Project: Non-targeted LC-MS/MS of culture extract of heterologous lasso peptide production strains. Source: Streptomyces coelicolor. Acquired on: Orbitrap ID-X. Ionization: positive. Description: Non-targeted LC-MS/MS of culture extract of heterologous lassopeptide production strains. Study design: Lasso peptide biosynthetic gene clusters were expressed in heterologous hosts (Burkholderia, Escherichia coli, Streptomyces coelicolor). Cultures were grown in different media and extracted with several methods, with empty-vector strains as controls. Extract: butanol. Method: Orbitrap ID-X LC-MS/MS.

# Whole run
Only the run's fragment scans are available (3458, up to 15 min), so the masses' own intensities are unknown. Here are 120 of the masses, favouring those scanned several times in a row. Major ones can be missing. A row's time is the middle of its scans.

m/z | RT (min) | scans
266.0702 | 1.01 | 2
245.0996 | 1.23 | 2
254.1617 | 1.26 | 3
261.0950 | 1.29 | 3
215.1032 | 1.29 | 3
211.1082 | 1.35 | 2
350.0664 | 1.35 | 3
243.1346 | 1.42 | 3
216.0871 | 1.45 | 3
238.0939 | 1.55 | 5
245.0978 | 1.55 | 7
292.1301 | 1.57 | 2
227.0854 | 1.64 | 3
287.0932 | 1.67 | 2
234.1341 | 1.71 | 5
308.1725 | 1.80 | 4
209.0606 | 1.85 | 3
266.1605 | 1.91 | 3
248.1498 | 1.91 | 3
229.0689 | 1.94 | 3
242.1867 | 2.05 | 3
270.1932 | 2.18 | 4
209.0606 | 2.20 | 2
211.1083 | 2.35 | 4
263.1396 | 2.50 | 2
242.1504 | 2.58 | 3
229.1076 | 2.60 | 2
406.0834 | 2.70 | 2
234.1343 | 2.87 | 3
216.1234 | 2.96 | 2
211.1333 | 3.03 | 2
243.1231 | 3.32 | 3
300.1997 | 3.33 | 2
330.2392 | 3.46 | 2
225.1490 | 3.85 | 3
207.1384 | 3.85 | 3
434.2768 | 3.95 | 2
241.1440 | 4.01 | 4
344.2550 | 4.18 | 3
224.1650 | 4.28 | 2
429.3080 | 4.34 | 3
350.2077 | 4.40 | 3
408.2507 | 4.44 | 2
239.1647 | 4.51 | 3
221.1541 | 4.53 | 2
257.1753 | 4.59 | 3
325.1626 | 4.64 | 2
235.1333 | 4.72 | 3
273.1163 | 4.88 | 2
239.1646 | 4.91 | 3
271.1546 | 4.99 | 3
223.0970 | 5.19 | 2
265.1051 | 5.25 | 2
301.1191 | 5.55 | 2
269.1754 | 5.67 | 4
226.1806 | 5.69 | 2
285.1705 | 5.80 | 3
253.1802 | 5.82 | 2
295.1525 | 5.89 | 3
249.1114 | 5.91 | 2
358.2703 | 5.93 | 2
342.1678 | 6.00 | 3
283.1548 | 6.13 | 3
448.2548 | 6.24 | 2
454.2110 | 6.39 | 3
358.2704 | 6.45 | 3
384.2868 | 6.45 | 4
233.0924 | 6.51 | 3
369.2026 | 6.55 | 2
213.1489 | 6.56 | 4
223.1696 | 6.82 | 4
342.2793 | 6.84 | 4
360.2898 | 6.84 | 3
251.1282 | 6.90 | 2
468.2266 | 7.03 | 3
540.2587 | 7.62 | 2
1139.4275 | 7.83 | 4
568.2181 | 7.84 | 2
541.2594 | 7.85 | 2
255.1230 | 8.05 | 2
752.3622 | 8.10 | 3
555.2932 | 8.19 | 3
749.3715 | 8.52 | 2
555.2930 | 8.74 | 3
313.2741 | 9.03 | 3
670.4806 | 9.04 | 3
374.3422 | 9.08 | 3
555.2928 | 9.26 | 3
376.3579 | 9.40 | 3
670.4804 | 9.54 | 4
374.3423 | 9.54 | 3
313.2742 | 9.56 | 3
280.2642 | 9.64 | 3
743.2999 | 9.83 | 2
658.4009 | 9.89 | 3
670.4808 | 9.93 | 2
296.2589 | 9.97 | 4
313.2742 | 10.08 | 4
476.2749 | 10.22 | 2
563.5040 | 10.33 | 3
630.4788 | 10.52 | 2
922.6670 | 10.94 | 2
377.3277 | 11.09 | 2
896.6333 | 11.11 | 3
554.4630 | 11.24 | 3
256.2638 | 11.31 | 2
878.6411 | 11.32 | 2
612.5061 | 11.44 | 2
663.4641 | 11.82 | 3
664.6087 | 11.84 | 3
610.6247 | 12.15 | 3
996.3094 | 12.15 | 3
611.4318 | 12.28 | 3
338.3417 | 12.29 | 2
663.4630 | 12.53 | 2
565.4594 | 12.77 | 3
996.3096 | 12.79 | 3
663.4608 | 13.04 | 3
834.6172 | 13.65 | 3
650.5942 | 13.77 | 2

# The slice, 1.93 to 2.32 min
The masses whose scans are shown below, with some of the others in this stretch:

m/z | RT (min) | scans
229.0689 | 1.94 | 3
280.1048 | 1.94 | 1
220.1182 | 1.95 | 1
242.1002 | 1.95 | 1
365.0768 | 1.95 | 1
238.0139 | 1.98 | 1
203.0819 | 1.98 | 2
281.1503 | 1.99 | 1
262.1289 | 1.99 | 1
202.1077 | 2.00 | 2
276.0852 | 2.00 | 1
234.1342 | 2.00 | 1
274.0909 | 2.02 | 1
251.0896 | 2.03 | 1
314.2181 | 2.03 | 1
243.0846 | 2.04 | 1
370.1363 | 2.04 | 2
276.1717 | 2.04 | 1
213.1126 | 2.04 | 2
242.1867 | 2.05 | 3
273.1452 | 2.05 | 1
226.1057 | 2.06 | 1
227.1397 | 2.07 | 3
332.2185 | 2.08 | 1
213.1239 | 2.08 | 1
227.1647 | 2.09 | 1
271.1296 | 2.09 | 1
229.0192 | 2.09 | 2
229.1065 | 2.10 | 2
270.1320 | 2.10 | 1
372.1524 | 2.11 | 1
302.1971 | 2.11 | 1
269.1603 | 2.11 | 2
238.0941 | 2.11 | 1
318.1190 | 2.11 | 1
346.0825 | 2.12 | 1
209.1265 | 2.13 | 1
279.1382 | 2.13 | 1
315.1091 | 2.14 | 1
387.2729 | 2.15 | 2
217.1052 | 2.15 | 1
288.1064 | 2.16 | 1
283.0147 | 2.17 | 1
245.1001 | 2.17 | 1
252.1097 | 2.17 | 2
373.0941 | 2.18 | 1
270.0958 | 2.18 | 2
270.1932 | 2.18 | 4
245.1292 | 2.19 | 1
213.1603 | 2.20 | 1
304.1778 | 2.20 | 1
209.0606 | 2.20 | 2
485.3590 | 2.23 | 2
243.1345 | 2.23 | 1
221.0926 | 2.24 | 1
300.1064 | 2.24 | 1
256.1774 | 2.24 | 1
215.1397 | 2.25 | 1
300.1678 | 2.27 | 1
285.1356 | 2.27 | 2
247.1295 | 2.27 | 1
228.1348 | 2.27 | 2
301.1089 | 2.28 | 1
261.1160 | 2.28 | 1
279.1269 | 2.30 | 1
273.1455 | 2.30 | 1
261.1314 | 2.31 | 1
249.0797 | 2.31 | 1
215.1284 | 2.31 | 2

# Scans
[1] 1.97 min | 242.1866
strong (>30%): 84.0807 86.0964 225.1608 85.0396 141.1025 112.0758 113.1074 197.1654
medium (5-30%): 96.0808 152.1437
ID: Likely formula C12H23N3O2 ([M+H]+, ion C12H24N3O2+).
Chance of each structure for C12H23N3O2 [M+H]+:
  3-(4-aminobutyl)-6-(2-methylpropyl)piperazine-2,5-dione, CC(C)CC1NC(=O)C(CCCCN)NC1=O, p=0.34
  3-(4-aminobutyl)-6-[(2S)-butan-2-yl]piperazine-2,5-dione, CCC(C)C1NC(=O)C(CCCCN)NC1=O (in silico), p=0.12
  none of these, p=0.54
Annotated peaks:
  84.0807 C5H10N+ (C7H14N2O2 lost)
  85.0396 C3H5N2O+ (C9H19NO lost)
  86.0964 C5H12N+ (C7H12N2O2 lost)
  96.0808 C6H10N+ (C6H14N2O2 lost)
  112.0758 C6H10NO+ (C6H14N2O lost)
  113.1074 C6H13N2+ (C6H11NO2 lost)
  141.1025 C7H13N2O+ (C5H11NO lost)
  152.1437 C10H18N+ (C2H6N2O2 lost)
  197.1654 C11H21N2O+ (CH3NO lost)

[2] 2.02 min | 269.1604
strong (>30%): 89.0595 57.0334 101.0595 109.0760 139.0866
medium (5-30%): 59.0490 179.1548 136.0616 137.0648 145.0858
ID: Fragments with one fitting formula: 139.0866 C7H11N2O+, 109.0760 C6H9N2+, 89.0595 C4H9O2+, 59.0490 C3H7O+, 57.0334 C3H5O+. Possible markers: 89.0595 (polyethylene glycol unit). Formula candidates: C12H21N4O3+ 0.12.

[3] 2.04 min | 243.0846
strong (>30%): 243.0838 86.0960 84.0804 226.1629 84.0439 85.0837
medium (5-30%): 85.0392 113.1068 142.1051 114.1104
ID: Fragments with one fitting formula: 85.0392 C3H5N2O+, 84.0804 C5H10N+, 84.0439 C4H6NO+. Possible markers: 84.0804 (lysine or pipecolate immonium), 84.0439 (glutamate or glutamine fragment).

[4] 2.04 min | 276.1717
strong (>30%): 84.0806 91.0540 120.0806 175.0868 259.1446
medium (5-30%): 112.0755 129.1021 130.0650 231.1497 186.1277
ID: Likely formula C15H21N3O2 ([M+H]+, ion C15H22N3O2+). Likely class: Carboxylic acids and derivatives.
Chance of each structure for C15H21N3O2 [M+H]+:
  3-(4-aminobutyl)-6-benzylpiperazine-2,5-dione, NCCCCC1NC(=O)C(Cc2ccccc2)NC1=O, p=0.17
  CC(C)(N)CC1NC(=O)C(Cc2ccccc2)NC1=O (in silico), p=0.05
  none of these, p=0.78
Annotated peaks:
  84.0806 C5H10N+ (C10H12N2O2 lost)
  91.0540 C7H7+ (C8H15N3O2 lost)
  112.0755 C6H10NO+ (C9H12N2O lost)
  120.0806 C8H10N+ (C7H12N2O2 lost)
  129.1021 C6H13N2O+ (C9H9NO lost)
  130.0650 C9H8N+ (C6H14N2O2 lost)
  175.0868 C10H11N2O+ (C5H11NO lost)
  186.1277 C13H16N+ (C2H6N2O2 lost)
  231.1497 C14H19N2O+ (CH3NO lost)
  259.1446 C15H19N2O2+ (NH3 lost)

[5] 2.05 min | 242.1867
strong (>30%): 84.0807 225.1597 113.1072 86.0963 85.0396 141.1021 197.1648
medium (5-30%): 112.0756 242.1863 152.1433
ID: Likely formula C12H23N3O2 ([M+H]+, ion C12H24N3O2+).
Chance of each structure for C12H23N3O2 [M+H]+:
  3-(4-aminobutyl)-6-(2-methylpropyl)piperazine-2,5-dione, CC(C)CC1NC(=O)C(CCCCN)NC1=O, p=0.23
  3-(4-aminobutyl)-6-[(2S)-butan-2-yl]piperazine-2,5-dione, CCC(C)C1NC(=O)C(CCCCN)NC1=O (in silico), p=0.04
  none of these, p=0.73
Annotated peaks:
  84.0807 C5H10N+ (C7H14N2O2 lost)
  85.0396 C3H5N2O+ (C9H19NO lost)
  86.0963 C5H12N+ (C7H12N2O2 lost)
  112.0756 C6H10NO+ (C6H14N2O lost)
  113.1072 C6H13N2+ (C6H11NO2 lost)
  141.1021 C7H13N2O+ (C5H11NO lost)
  152.1433 C10H18N+ (C2H6N2O2 lost)
  197.1648 C11H21N2O+ (CH3NO lost)
  225.1597 C12H21N2O2+ (NH3 lost)
  242.1863 C12H24N3O2+ (precursor)

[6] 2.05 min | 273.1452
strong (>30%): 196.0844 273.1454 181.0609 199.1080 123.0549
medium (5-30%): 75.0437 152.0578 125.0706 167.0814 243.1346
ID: Mass differences fit CH2O to 243.1346. Fragments with one fitting formula: 167.0814 C8H11N2O2+, 75.0437 C3H7O2+.

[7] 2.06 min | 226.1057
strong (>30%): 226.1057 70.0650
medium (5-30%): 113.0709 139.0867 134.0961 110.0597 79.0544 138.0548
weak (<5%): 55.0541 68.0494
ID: Likely formula C9H17NO4 ([M+Na]+, ion C9H17NNaO4+). This ion alone may not settle the call.
Annotated peaks:
  55.0541 C4H7+ (C5H10NNaO4 lost)
  68.0494 C4H6N+ (C5H11NaO4 lost)
  70.0650 C4H8N+ (C5H9NaO4 lost)
  79.0544 C6H7+
  110.0597 C6H8NO+
  134.0961 C9H12N+
  138.0548 C7H8NO2+
  226.1057 C9H17NNaO4+ (precursor)

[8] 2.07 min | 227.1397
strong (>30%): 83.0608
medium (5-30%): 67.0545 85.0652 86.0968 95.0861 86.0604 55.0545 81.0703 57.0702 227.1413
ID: Likely formula C11H18N2O3 ([M+H]+, ion C11H19N2O3+).
Annotated peaks:
  55.0545 C4H7+ (C7H12N2O3 lost)
  57.0702 C4H9+ (C7H10N2O3 lost)
  67.0545 C5H7+ (C6H12N2O3 lost)
  81.0703 C6H9+ (C5H10N2O3 lost)
  83.0608 C4H7N2+ (C7H12O3 lost)
  86.0604 C4H8NO+ (C7H11NO2 lost)
  86.0968 C5H12N+ (C6H7NO3 lost)
  95.0861 C7H11+ (C4H8N2O3 lost)
  227.1413 C11H19N2O3+ (precursor)

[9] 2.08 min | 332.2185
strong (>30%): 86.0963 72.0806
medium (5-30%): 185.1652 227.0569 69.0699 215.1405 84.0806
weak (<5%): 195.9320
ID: Likely formula C15H29N3O5 ([M+H]+, ion C15H30N3O5+).
Chance of each structure for C15H29N3O5 [M+H]+:
  Leu-Val-Thr, CC(C)CC(N)C(=O)NC(C(=O)NC(C(=O)O)C(C)O)C(C)C, p=0.08
  Ile-Val-Thr, CCC(C)C(N)C(=O)NC(C(=O)NC(C(=O)O)C(C)O)C(C)C, p=0.03
  none of these, p=0.89
Annotated peaks:
  69.0699 C5H9+
  72.0806 C4H10N+
  84.0806 C5H10N+
  86.0963 C5H12N+
  185.1652 C10H21N2O+ (C5H9NO4 lost)

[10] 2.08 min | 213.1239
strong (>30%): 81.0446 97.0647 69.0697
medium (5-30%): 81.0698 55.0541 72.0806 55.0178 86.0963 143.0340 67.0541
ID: Best ion formula, uncertain: C10H17N2O3+.
Chance of each structure for C10H16N2O3 [M+H]+:
  Butabarbital, CCC(C)C1(CC)C(=O)N=C(O)NC1=O, p=0.34
  1,3-Dimethylbarbital, CCC1(CC)C(=O)N(C)C(=O)N(C)C1=O, p=0.04
  5,5-diethyl-6-methoxy-3-methylpyrimidine-2,4-dione, CCC1(CC)C(=O)N(C)C(=O)N=C1OC, p=0.04
  none of these, p=0.58
Annotated peaks:
  55.0178 C3H3O+ (C7H14N2O2 lost)
  55.0541 C4H7+ (C6H10N2O3 lost)
  67.0541 C5H7+ (C5H10N2O3 lost)
  69.0697 C5H9+ (C5H8N2O3 lost)
  72.0806 C4H10N+ (C6H7NO3 lost)
  81.0446 C4H5N2+ (C6H12O3 lost)
  81.0698 C6H9+ (C4H8N2O3 lost)
  86.0963 C5H12N+ (C5H5NO3 lost)
  97.0647 C6H9O+ (C4H8N2O2 lost)

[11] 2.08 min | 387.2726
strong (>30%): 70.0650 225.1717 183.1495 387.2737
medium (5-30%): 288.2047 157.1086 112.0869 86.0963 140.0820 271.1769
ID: Likely formula C17H34N6O4 ([M+H]+, ion C17H35N6O4+).
Annotated peaks:
  70.0650 C4H8N+
  86.0963 C5H12N+
  112.0869 C5H10N3+
  140.0820 C6H10N3O+
  157.1086 C6H13N4O+
  183.1495 C10H19N2O+
  225.1717 C11H21N4O+ (C6H14N2O3 lost)
  271.1769 C12H23N4O3+ (C5H12N2O lost)
  387.2737 C17H35N6O4+ (precursor)

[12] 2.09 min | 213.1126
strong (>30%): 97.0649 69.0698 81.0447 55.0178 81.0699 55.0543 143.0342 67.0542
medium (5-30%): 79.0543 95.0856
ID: Mass differences fit C5H8O4 to 81.0699, C6H10O4 to 67.0542. Fragments with one fitting formula: 97.0649 C6H9O+, 95.0856 C7H11+, 81.0699 C6H9+, 81.0447 C4H5N2+, 79.0543 C6H7+, 69.0698 C5H9+, 67.0542 C5H7+, 55.0543 C4H7+, 55.0178 C3H3O+.

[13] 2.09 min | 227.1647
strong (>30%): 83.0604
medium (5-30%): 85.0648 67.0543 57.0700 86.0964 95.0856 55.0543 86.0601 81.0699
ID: Best ion formula, uncertain: C13H23O3+. Some main peaks are unassigned, so the spectrum may be mixed.

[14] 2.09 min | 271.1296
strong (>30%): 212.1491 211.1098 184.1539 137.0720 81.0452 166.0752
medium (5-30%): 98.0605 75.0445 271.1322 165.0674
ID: Best ion formula, uncertain: C12H19N2O5+. This scan alone may not settle the call.

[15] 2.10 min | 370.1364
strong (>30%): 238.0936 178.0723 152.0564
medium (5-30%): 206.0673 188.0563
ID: Likely formula C14H19N5O7 ([M+H]+, ion C14H20N5O7+). Likely class: Purine nucleosides.
Chance of each structure for C14H19N5O7 [M+H]+:
  N2-(1-Methoxycarbonylethyl)guanosine, COC(=O)C(C)Nc1nc2c(ncn2C2OC(CO)C(O)C2O)c(=O)[nH]1, p=0.16
  none of these, p=0.84
Annotated peaks:
  152.0564 C5H6N5O+
  178.0723 C7H8N5O+ (C7H12O6 lost)
  188.0563 C8H6N5O+ (C6H14O6 lost)
  206.0673 C8H8N5O2+ (C6H12O5 lost)
  238.0936 C9H12N5O3+ (C5H8O4 lost)

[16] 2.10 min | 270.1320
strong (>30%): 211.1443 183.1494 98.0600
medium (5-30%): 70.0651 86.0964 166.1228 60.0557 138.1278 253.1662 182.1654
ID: Best ion formula, uncertain: C11H21NNaO5+. This ion alone may not settle the call. Some main peaks are unassigned, so the spectrum may be mixed.

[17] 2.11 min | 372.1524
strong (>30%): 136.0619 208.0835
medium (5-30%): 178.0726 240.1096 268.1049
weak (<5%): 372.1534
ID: Likely formula C14H21N5O7 ([M+H]+, ion C14H22N5O7+). Likely class: Purine nucleosides.
Chance of each structure for C14H21N5O7 [M+H]+:
  COC(Nc1ncnc2c1ncn2C1OC(CO)C(O)C1O)C(O)CO (in silico), p=0.08
  OCC(O)C(O)CNc1ncnc2c1ncn2C1OC(CO)C(O)C1O, p=0.05
  none of these, p=0.87
Annotated peaks:
  136.0619 C5H6N5+
  178.0726 C7H8N5O+ (C7H14O6 lost)
  208.0835 C8H10N5O2+ (C6H12O5 lost)
  240.1096 C9H14N5O3+ (C5H8O4 lost)
  268.1049 C10H14N5O4+ (C4H8O3 lost)
  372.1534 C14H22N5O7+ (precursor)

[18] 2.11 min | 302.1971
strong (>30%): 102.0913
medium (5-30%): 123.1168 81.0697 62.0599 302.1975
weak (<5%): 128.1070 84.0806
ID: Ion formula C15H28NO5+; adduct and structure open.
Annotated peaks:
  62.0599 C2H8NO+
  81.0697 C6H9+
  84.0806 C5H10N+
  102.0913 C5H12NO+
  123.1168 C9H15+ (C6H13NO5 lost)
  128.1070 C7H14NO+ (C8H14O4 lost)
  302.1975 C15H28NO5+ (precursor)

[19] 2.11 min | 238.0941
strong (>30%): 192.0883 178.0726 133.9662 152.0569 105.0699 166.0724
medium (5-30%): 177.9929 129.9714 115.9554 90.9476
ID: Likely formula C9H11N5O3 ([M+H]+, ion C9H12N5O3+).
Annotated peaks:
  152.0569 C5H6N5O+ (C4H6O2 lost)
  166.0724 C6H8N5O+ (C3H4O2 lost)
  178.0726 C7H8N5O+ (C2H4O2 lost)
  192.0883 C8H10N5O+ (CH2O2 lost)

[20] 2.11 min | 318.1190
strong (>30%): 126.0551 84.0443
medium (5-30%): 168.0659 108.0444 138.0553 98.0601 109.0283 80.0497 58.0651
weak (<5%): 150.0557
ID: Ion formula C13H20NO8+; adduct and structure open.
Annotated peaks:
  58.0651 C3H8N+
  80.0497 C5H6N+
  84.0443 C4H6NO+
  98.0601 C5H8NO+
  108.0444 C6H6NO+
  109.0283 C6H5O2+
  126.0551 C6H8NO2+ (C7H12O6 lost)
  138.0553 C7H8NO2+ (C6H12O6 lost)
  150.0557 C8H8NO2+ (C5H12O6 lost)
  168.0659 C8H10NO3+ (C5H10O5 lost)

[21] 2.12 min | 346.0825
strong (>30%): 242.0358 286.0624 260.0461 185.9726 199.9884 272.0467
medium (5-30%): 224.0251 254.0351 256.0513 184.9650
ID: Not annotated.

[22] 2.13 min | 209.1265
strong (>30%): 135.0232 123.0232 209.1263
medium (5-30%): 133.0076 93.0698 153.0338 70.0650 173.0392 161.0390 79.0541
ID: Fragments with one fitting formula: 93.0698 C7H9+, 79.0541 C6H7+, 70.0650 C4H8N+.

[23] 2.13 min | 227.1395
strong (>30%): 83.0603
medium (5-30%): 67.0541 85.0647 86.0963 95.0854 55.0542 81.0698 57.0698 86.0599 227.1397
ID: Likely formula C11H18N2O3 ([M+H]+, ion C11H19N2O3+).
Annotated peaks:
  55.0542 C4H7+ (C7H12N2O3 lost)
  57.0698 C4H9+ (C7H10N2O3 lost)
  67.0541 C5H7+ (C6H12N2O3 lost)
  81.0698 C6H9+ (C5H10N2O3 lost)
  83.0603 C4H7N2+ (C7H12O3 lost)
  86.0599 C4H8NO+ (C7H11NO2 lost)
  86.0963 C5H12N+ (C6H7NO3 lost)
  95.0854 C7H11+ (C4H8N2O3 lost)
  227.1397 C11H19N2O3+ (precursor)

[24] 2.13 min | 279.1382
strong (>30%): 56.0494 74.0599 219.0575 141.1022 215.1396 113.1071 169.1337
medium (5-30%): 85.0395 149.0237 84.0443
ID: Likely formula C11H22N2O4S ([M+H]+, ion C11H23N2O4S+). Likely class: Carboxylic acids and derivatives.
Chance of each structure for C11H22N2O4S [M+H]+:
  CCC(C)C(NC(=O)C(N)CCS(C)=O)C(=O)O (in silico), p=0.06
  CC(C)CC(NC(=O)C(N)CCS(C)=O)C(=O)O (in silico), p=0.05
  Ile-Met(O), CCC(C)C(N)C(=O)NC(CC[S+](C)[O-])C(=O)O, p=0.03
  none of these, p=0.86
Annotated peaks:
  56.0494 C3H6N+
  74.0599 C3H8NO+
  84.0443 C4H6NO+ (C7H17NO3S lost)
  85.0395 C3H5N2O+ (C8H18O3S lost)
  113.1071 C6H13N2+ (C5H10O4S lost)
  141.1022 C7H13N2O+ (C4H10O3S lost)
  149.0237 C8H5O3+
  169.1337 C9H17N2O+ (C2H6O3S lost)
  215.1396 C10H19N2O3+ (CH4OS lost)

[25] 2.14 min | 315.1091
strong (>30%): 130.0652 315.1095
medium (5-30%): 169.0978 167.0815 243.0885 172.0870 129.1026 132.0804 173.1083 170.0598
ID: Fragments with one fitting formula: 172.0870 C10H10N3+, 167.0815 C8H11N2O2+, 132.0804 C9H10N+, 130.0652 C9H8N+, 129.1026 C6H13N2O+. Possible markers: 130.0652 (indole methylene).

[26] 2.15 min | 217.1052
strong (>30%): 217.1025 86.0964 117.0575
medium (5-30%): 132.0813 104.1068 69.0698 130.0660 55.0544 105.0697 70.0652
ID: Fragments with one fitting formula: 105.0697 C8H9+, 86.0964 C5H12N+, 70.0652 C4H8N+, 69.0698 C5H9+, 55.0544 C4H7+. Possible markers: 86.0964 (leucine or isoleucine immonium), 70.0652 (proline immonium).

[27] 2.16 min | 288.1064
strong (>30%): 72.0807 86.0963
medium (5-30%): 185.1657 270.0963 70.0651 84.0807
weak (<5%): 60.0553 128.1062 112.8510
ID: Mass differences fit H2O to 270.0963. Fragments with one fitting formula: 86.0963 C5H12N+, 84.0807 C5H10N+, 72.0807 C4H10N+, 70.0651 C4H8N+. Possible markers: 86.0963 (leucine or isoleucine immonium).

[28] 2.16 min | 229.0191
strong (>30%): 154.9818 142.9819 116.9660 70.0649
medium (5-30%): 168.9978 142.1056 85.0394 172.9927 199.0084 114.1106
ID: Mass differences fit CH2O to 199.0084, C2H4O2 to 168.9978.

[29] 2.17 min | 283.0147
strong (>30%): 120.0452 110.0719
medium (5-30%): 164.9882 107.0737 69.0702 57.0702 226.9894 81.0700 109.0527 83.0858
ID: Fragments with one fitting formula: 81.0700 C6H9+, 69.0702 C5H9+, 57.0702 C4H9+. Formula candidates: C11H9Cl2N4O+ 0.16.

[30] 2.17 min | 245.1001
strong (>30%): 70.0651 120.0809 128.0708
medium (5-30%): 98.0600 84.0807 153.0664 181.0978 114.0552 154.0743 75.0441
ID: Fragments with one fitting formula: 128.0708 C6H10NO2+, 120.0809 C8H10N+, 114.0552 C5H8NO2+, 98.0600 C5H8NO+, 84.0807 C5H10N+, 75.0441 C3H7O2+, 70.0651 C4H8N+. Possible markers: 120.0809 (phenylalanine immonium), 84.0807 (lysine or pipecolate immonium), 70.0651 (proline immonium).

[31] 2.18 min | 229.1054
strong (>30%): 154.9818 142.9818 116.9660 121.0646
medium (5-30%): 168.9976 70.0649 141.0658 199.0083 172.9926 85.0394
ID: Fragments with one fitting formula: 121.0646 C8H9O+, 85.0394 C3H5N2O+, 70.0649 C4H8N+. Possible markers: 70.0649 (proline immonium).

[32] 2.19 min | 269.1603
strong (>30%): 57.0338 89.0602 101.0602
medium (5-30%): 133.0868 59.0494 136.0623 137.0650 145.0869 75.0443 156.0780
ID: Likely formula C11H24O7 ([M+H]+, ion C11H25O7+).
Chance of each structure for C11H24O7 [M+H]+:
  1,3-bis[2-(2-hydroxyethoxy)ethoxy]propan-2-ol, OCCOCCOCC(O)COCCOCCO, p=0.21
  2-[2-[2,3-bis(2-hydroxyethoxy)propoxy]ethoxy]ethanol, OCCOCCOCC(COCCO)OCCO, p=0.09
  2-[2-[1,3-bis(2-hydroxyethoxy)propan-2-yloxy]ethoxy]ethanol, OCCOCCOC(COCCO)COCCO, p=0.07
  OCCOCCOCC(CO)OCCOCCO (in silico), p=0.03
  none of these, p=0.60
Annotated peaks:
  57.0338 C3H5O+
  59.0494 C3H7O+
  75.0443 C3H7O2+ (C8H18O5 lost)
  89.0602 C4H9O2+ (C7H16O5 lost)
  101.0602 C5H9O2+
  133.0868 C6H13O3+ (C5H12O4 lost)
  145.0869 C7H13O3+

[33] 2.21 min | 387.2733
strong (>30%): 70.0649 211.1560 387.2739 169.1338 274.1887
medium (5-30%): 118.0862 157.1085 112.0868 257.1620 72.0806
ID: Likely formula C17H34N6O4 ([M+H]+, ion C17H35N6O4+). Likely class: Polypeptides.
Chance of each structure for C17H34N6O4 [M+H]+:
  Arg-Val-Ile, CCC(C)C(NC(=O)C(NC(=O)C(N)CCCN=C(N)N)C(C)C)C(=O)O, p=0.17
  Arg-Val-Leu, CC(C)CC(NC(=O)C(NC(=O)C(N)CCCN=C(N)N)C(C)C)C(=O)O, p=0.09
  none of these, p=0.74
Annotated peaks:
  70.0649 C4H8N+
  72.0806 C4H10N+
  112.0868 C5H10N3+
  118.0862 C5H12NO2+
  157.1085 C6H13N4O+
  169.1338 C9H17N2O+
  211.1560 C10H19N4O+ (C7H16N2O3 lost)
  387.2739 C17H35N6O4+ (precursor)

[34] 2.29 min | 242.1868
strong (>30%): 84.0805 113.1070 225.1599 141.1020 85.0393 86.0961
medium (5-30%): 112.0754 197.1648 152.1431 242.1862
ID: Likely formula C12H23N3O2 ([M+H]+, ion C12H24N3O2+).
Chance of each structure for C12H23N3O2 [M+H]+:
  3-(4-aminobutyl)-6-(2-methylpropyl)piperazine-2,5-dione, CC(C)CC1NC(=O)C(CCCCN)NC1=O, p=0.34
  3-(4-aminobutyl)-6-[(2S)-butan-2-yl]piperazine-2,5-dione, CCC(C)C1NC(=O)C(CCCCN)NC1=O (in silico), p=0.12
  none of these, p=0.54
Annotated peaks:
  84.0805 C5H10N+ (C7H14N2O2 lost)
  85.0393 C3H5N2O+ (C9H19NO lost)
  86.0961 C5H12N+ (C7H12N2O2 lost)
  112.0754 C6H10NO+ (C6H14N2O lost)
  113.1070 C6H13N2+ (C6H11NO2 lost)
  141.1020 C7H13N2O+ (C5H11NO lost)
  152.1431 C10H18N+ (C2H6N2O2 lost)
  197.1648 C11H21N2O+ (CH3NO lost)
  225.1599 C12H21N2O2+ (NH3 lost)
  242.1862 C12H24N3O2+ (precursor)

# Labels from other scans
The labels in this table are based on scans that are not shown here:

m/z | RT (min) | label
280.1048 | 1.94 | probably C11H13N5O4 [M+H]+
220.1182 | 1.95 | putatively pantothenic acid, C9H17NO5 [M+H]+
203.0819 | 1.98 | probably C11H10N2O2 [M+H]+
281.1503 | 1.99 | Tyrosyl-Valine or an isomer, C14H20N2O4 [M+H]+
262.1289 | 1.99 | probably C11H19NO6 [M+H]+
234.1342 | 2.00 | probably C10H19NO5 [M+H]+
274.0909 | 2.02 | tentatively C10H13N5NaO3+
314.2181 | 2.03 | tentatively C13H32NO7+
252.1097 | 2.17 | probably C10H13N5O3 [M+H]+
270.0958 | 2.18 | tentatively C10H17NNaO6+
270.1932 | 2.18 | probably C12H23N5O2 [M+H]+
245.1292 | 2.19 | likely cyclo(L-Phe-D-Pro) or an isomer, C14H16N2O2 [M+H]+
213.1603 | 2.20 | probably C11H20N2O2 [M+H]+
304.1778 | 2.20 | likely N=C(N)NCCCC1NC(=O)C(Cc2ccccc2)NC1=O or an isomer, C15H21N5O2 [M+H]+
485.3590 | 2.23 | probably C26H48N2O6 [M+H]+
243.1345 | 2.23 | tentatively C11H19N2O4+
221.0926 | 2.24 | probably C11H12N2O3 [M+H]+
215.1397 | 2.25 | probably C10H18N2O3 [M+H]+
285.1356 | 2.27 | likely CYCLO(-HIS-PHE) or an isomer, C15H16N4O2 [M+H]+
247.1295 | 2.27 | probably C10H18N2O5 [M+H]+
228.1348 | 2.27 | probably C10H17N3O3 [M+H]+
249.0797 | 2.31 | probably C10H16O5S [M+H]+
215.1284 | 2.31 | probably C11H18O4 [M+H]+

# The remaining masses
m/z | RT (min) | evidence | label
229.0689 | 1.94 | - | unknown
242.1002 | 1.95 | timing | probably [M+Na]+ of the molecule that gives 220.1182 (putatively pantothenic acid)
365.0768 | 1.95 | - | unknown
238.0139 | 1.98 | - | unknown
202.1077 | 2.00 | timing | probably [M+H-H2O]+ of the molecule that gives 220.1182 (putatively pantothenic acid)
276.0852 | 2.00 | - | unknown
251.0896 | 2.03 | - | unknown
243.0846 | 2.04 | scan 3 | unknown
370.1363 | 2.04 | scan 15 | probably C14H19N5O7 [M+H]+
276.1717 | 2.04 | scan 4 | probably C15H21N3O2 [M+H]+
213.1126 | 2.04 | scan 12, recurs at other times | unknown (perhaps background, or a peak's tail)
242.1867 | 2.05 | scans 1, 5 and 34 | probably C12H23N3O2 [M+H]+
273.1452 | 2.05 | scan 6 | unknown
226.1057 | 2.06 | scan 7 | probably C9H17NO4 [M+Na]+
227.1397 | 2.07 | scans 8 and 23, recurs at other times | probably C11H18N2O3 [M+H]+ (perhaps background, or a peak's tail)
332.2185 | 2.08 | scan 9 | probably C15H29N3O5 [M+H]+
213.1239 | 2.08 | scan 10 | tentatively C10H17N2O3+
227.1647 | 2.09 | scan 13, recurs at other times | tentatively C13H23O3+ (the spectrum may be mixed) (perhaps background, or a peak's tail)
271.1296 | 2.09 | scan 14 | tentatively C12H19N2O5+
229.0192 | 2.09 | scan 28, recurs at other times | unknown (perhaps background, or a peak's tail)
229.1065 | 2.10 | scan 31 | unknown
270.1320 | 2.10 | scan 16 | tentatively C11H21NNaO5+ (the spectrum may be mixed)
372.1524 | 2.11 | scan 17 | probably C14H21N5O7 [M+H]+
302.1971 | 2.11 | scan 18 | C15H28NO5+
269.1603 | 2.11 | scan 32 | probably C11H24O7 [M+H]+
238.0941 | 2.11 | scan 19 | probably C9H11N5O3 [M+H]+
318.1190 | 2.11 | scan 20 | C13H20NO8+
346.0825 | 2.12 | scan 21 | unknown
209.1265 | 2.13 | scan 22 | unknown
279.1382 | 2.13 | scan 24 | probably C11H22N2O4S [M+H]+
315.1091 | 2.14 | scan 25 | unknown
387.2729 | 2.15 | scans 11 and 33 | probably C17H34N6O4 [M+H]+
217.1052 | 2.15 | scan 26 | unknown
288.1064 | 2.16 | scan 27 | unknown
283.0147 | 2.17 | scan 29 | unknown
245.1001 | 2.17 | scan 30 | unknown
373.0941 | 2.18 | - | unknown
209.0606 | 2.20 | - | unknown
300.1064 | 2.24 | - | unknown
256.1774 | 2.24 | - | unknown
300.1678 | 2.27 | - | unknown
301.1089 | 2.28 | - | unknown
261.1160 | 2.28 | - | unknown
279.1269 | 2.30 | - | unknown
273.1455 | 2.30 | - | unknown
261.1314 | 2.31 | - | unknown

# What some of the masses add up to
- At 1.95 min, 3 masses probably come from one molecule, putatively pantothenic acid (C9H17NO5): 220.1182 [M+H]+, 242.1002 [M+Na]+ and 202.1077 [M+H-H2O]+.